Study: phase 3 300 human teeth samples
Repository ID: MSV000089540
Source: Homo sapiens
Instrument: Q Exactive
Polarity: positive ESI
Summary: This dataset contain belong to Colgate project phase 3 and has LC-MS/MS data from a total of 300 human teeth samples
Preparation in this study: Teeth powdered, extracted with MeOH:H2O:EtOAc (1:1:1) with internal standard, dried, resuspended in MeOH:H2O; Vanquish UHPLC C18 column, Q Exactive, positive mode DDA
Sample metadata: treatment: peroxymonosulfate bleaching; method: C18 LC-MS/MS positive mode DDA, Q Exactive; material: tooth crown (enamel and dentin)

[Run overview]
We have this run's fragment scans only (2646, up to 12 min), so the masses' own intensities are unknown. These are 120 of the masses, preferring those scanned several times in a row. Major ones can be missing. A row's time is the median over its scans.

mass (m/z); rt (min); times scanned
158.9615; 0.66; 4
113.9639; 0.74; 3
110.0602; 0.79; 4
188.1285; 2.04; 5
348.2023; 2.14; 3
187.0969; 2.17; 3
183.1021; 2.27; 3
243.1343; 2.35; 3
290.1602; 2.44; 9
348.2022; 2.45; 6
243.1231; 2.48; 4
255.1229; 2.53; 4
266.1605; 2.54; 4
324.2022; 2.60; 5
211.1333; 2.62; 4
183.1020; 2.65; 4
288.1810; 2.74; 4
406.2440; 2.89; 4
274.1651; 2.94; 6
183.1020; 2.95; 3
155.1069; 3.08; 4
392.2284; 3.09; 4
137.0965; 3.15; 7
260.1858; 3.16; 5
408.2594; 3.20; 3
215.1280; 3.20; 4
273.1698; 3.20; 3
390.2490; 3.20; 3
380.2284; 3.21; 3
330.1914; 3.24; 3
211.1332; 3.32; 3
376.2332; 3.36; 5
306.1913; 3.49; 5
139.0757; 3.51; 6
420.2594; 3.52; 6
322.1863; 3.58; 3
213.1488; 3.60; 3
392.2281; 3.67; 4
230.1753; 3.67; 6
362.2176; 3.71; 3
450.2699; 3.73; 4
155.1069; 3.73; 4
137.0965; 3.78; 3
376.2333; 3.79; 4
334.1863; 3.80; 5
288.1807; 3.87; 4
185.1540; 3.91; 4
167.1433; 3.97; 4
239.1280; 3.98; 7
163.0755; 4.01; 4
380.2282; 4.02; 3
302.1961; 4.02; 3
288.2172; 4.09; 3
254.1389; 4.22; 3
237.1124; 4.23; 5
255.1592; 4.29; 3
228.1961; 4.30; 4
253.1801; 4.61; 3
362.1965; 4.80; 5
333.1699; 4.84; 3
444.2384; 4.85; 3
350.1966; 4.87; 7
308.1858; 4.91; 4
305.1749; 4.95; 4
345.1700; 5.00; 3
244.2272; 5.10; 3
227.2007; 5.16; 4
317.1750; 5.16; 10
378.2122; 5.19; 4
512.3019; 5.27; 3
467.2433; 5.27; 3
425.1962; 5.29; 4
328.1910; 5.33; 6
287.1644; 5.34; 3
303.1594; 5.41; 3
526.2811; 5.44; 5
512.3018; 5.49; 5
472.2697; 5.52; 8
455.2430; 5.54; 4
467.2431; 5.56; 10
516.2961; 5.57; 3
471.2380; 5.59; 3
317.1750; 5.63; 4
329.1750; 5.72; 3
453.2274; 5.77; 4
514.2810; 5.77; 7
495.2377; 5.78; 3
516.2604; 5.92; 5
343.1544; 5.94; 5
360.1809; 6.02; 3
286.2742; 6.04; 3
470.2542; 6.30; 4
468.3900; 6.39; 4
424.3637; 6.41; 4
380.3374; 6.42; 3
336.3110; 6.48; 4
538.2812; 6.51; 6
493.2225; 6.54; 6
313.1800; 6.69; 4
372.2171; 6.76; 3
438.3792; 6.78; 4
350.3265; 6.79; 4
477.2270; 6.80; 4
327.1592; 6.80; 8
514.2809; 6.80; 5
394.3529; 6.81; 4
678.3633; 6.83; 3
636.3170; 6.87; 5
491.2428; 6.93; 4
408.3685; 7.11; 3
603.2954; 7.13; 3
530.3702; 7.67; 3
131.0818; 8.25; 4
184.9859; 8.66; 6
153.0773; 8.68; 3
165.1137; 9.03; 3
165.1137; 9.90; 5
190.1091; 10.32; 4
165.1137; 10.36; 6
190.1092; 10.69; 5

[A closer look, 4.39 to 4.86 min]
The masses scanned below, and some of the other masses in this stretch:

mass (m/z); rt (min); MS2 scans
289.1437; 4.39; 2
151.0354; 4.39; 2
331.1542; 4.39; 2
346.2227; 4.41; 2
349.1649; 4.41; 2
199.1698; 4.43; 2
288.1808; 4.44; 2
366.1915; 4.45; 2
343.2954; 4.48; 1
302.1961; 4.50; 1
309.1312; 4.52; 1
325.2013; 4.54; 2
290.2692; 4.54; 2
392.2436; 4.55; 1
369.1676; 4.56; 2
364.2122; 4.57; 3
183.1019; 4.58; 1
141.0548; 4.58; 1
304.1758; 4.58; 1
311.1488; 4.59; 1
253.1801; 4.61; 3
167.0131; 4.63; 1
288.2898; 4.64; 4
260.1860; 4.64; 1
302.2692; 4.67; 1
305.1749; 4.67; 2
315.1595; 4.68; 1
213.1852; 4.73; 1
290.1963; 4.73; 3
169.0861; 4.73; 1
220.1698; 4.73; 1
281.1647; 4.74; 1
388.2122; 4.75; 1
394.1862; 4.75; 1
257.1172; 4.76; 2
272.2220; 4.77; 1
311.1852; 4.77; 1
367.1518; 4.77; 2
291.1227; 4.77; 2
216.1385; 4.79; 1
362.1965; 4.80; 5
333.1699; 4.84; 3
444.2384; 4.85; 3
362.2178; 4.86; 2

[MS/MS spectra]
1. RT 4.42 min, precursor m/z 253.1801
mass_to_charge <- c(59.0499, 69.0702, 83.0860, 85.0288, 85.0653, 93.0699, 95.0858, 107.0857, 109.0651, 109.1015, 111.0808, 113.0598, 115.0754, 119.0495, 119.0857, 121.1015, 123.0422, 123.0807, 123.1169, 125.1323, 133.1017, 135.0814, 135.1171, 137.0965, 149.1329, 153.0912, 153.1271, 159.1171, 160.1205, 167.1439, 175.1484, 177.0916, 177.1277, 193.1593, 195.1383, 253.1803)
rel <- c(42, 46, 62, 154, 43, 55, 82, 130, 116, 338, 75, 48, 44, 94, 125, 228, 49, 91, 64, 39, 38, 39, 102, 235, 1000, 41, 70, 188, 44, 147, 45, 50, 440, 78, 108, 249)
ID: Ion C15H25O3+, likely [M+H]+ of C15H24O3; structure open.

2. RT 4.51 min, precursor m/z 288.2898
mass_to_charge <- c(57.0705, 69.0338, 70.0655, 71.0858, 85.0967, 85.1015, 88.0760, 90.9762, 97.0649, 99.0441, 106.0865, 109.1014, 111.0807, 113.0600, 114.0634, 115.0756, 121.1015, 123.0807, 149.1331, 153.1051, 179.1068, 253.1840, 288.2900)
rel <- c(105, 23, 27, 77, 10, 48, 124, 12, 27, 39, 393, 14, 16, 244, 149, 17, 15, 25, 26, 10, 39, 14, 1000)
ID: Composition C17H38NO2+; not identified further.

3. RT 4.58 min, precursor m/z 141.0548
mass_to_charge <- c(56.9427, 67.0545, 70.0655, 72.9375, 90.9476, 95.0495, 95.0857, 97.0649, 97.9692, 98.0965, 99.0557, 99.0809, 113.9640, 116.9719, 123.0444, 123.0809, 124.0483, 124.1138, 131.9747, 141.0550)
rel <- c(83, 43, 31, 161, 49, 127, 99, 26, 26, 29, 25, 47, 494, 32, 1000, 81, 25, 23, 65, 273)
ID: Composition C7H9O3+; not identified further. May be an in-source fragment.

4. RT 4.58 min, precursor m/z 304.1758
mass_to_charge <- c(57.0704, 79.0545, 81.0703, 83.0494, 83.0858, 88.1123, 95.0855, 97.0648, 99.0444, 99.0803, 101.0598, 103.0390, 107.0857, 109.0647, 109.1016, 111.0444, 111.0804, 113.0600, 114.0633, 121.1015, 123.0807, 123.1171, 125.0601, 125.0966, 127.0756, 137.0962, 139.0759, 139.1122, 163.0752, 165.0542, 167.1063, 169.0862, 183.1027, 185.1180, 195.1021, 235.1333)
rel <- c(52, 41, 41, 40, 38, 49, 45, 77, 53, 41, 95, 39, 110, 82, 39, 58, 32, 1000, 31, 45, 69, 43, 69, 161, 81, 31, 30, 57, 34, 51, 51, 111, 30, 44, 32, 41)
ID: Ion C14H26NO6+, likely [M+NH4]+ of C14H22O6; structure open.

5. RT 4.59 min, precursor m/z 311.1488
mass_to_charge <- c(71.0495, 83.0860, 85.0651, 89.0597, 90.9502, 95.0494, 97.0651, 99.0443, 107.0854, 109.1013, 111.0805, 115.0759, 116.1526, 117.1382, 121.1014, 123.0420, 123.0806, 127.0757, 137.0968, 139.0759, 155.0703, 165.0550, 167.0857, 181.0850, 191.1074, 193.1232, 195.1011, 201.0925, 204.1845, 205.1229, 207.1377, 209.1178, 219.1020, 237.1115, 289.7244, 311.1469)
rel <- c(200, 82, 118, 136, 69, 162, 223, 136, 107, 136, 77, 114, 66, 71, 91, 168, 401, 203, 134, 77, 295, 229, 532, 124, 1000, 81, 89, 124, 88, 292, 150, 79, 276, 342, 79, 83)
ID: Tentative composition C16H23O6+.

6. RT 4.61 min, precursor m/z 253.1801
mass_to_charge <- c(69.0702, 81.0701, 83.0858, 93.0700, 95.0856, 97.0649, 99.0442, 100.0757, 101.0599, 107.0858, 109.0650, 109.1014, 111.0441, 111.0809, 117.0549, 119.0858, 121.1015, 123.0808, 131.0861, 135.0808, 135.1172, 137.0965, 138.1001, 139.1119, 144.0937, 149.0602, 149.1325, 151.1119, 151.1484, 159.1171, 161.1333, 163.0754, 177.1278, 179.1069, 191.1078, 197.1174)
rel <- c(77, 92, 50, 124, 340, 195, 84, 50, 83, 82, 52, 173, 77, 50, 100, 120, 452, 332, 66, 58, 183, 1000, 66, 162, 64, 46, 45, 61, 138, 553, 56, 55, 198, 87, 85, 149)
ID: Ion C15H25O3+, likely [M+H]+ of C15H24O3; structure open.

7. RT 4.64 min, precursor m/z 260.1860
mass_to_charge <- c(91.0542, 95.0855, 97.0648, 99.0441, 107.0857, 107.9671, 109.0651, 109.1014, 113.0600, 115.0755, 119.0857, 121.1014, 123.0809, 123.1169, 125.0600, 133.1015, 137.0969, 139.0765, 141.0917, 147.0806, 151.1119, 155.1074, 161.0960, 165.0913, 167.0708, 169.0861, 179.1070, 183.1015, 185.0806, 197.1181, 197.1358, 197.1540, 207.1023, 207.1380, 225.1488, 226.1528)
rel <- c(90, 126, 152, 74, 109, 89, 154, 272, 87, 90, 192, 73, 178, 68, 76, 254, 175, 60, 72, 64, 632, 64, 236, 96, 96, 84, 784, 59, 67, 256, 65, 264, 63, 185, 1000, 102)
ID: Composition C13H26NO4+; not identified further.

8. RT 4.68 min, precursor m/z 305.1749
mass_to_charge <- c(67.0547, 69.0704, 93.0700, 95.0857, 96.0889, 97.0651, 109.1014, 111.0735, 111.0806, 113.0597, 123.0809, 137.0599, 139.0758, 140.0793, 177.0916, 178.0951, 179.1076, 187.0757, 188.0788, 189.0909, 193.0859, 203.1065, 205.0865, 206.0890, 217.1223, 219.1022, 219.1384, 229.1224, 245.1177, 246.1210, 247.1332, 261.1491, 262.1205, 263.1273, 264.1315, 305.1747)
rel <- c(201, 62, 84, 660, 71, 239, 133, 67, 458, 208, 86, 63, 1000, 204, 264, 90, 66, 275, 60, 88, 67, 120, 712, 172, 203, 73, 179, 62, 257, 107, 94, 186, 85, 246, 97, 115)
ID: Composition C18H25O4+; not identified further.

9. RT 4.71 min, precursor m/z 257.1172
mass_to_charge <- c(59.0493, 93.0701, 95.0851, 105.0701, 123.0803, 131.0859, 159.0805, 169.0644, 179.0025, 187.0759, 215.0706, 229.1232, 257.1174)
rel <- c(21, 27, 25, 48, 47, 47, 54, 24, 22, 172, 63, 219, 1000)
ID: Composition C16H17O3+; not identified further.

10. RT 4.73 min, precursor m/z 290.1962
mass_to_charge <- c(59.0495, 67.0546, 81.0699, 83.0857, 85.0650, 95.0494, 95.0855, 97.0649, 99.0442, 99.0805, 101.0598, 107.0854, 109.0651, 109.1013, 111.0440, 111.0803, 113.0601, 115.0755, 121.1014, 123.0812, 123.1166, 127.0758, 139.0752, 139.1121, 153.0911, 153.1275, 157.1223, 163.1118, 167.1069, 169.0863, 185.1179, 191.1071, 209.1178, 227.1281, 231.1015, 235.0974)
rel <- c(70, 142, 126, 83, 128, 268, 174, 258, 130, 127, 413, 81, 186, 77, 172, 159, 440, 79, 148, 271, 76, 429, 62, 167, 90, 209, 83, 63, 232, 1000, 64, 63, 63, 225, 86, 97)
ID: Ion C14H28NO5+, likely [M+NH4]+ of C14H24O5; structure open.

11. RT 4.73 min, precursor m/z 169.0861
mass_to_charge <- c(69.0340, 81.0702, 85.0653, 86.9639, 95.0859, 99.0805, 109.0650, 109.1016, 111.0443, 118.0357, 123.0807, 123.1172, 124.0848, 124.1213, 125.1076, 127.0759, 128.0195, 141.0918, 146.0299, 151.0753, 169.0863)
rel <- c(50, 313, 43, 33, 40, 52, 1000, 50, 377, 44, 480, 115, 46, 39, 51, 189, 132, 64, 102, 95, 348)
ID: Composition C9H13O3+; not identified further.

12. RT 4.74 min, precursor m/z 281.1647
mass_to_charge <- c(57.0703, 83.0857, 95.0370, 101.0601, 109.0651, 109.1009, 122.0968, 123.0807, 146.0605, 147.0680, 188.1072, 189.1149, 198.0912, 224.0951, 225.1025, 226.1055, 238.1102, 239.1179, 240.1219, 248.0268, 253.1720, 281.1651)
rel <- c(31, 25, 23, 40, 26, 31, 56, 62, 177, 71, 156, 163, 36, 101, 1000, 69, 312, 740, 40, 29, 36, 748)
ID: Losses from the precursor: C3H6 to 239.1179, C4H8 to 225.1025. Tentative composition C18H21N2O+.

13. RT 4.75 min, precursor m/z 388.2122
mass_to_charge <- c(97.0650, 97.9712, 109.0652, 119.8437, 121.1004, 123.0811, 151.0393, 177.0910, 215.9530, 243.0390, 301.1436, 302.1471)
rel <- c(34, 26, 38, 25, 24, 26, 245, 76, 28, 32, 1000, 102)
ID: Tentative composition C22H30NO5+.

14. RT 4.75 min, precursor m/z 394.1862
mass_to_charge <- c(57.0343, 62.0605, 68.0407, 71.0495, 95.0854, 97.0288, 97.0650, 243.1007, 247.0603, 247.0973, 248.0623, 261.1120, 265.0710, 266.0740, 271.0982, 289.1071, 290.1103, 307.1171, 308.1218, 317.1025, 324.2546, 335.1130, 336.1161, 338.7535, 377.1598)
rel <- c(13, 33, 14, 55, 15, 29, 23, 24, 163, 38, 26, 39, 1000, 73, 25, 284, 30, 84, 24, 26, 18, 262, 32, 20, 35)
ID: Losses from the precursor: C3H9N to 335.1130. Tentative composition C20H28NO7+.

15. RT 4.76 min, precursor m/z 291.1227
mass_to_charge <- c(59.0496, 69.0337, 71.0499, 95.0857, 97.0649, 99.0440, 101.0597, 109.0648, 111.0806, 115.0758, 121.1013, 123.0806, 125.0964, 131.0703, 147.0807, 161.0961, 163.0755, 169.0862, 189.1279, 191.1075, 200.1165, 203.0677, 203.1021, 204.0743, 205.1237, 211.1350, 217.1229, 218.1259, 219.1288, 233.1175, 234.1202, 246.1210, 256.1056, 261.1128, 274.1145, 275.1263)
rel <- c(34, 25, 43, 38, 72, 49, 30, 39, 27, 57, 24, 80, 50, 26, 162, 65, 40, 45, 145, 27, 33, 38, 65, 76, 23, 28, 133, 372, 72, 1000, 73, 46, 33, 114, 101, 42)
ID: Losses from the precursor: CH2O to 261.1128, C2H2O3 to 217.1229. Ion C16H19O5+, likely [M+H]+ of C16H18O5; structure open. A better scan would help confirm this.

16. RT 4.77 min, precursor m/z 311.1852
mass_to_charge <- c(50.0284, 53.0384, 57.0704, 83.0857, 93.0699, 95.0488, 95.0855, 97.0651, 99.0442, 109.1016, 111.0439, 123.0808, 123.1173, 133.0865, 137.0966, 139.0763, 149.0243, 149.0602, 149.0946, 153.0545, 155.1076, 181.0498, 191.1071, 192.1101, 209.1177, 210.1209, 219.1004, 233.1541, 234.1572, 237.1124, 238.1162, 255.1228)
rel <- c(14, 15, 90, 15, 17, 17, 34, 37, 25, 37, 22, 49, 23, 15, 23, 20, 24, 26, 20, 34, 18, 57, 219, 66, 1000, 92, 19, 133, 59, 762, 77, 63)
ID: Ion C17H27O5+, likely [M+H]+ of C17H26O5; structure open.

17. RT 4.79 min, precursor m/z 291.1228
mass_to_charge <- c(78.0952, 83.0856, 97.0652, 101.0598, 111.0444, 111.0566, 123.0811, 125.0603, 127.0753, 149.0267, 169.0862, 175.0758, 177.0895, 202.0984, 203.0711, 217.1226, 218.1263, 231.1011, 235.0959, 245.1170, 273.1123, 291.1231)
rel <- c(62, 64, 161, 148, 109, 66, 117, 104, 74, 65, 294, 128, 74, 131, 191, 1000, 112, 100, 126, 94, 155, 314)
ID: Composition C16H19O5+; not identified further.

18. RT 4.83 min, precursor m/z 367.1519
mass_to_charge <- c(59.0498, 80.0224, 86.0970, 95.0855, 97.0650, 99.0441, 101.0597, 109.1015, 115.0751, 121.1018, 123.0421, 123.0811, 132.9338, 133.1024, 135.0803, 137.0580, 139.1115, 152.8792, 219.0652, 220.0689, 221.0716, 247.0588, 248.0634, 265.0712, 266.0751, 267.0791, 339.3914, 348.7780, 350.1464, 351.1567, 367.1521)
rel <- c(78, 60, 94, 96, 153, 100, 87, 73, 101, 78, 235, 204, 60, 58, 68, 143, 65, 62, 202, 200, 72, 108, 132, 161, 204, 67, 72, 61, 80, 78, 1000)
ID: Fragments with one fitting formula: 115.0751 C6H11O2+, 99.0441 C5H7O2+, 97.0650 C6H9O+, 95.0855 C7H11+, 86.0970 C5H12N+. Often a marker: 86.0970 (leucine or isoleucine immonium); isomers are possible.

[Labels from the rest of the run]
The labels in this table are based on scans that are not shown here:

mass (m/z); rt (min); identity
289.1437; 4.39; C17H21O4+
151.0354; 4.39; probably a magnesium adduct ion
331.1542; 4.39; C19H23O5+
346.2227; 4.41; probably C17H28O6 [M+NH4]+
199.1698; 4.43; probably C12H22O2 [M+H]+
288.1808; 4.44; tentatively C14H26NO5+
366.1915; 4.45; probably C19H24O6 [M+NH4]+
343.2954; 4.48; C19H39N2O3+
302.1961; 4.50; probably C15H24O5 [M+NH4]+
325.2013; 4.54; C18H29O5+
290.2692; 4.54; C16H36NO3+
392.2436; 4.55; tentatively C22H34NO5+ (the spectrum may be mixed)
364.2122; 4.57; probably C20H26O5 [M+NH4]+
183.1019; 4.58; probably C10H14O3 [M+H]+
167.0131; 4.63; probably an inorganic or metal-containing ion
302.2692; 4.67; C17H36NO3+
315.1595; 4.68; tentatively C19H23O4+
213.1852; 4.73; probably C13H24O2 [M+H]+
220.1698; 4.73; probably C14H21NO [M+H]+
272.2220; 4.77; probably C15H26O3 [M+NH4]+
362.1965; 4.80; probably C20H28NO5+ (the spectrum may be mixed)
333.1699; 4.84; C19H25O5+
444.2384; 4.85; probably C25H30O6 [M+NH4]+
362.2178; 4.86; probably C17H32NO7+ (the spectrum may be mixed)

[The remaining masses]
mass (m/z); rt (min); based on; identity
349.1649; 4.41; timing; probably [M+H]+ of the molecule that gives 366.1915 (C19H24O6)
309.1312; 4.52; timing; probably [M+Na]+ of the molecule that gives 304.1758 (C14H22O6)
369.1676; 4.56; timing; probably [M+Na]+ of the molecule that gives 364.2122 (C20H26O5)
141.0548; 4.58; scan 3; probably C7H9O3+
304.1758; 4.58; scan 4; probably C14H22O6 [M+NH4]+
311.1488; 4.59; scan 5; tentatively C16H23O6+
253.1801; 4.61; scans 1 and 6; probably C15H24O3 [M+H]+
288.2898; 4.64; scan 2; C17H38NO2+
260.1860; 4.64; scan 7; C13H26NO4+
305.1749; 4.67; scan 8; C18H25O4+
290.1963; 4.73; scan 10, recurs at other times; probably C14H24O5 [M+NH4]+ (perhaps background, or a peak's tail)
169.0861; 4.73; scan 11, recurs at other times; C9H13O3+ (perhaps background, or a peak's tail)
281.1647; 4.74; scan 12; tentatively C18H21N2O+
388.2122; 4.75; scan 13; tentatively C22H30NO5+
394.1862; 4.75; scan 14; tentatively C20H28NO7+
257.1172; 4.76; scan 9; C16H17O3+
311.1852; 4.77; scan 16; probably C17H26O5 [M+H]+
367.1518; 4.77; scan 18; unknown
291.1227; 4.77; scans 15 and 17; probably C16H18O5 [M+H]+
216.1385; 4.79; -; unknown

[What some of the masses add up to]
- At 4.45 min, 2 masses probably come from one molecule, C19H24O6: 366.1915 [M+NH4]+ and 349.1649 [M+H]+.
- At 4.57 min, 2 masses probably come from one molecule, C20H26O5: 364.2122 [M+NH4]+ and 369.1676 [M+Na]+.
- At 4.58 min, 2 masses probably come from one molecule, C14H22O6: 304.1758 [M+NH4]+ and 309.1312 [M+Na]+.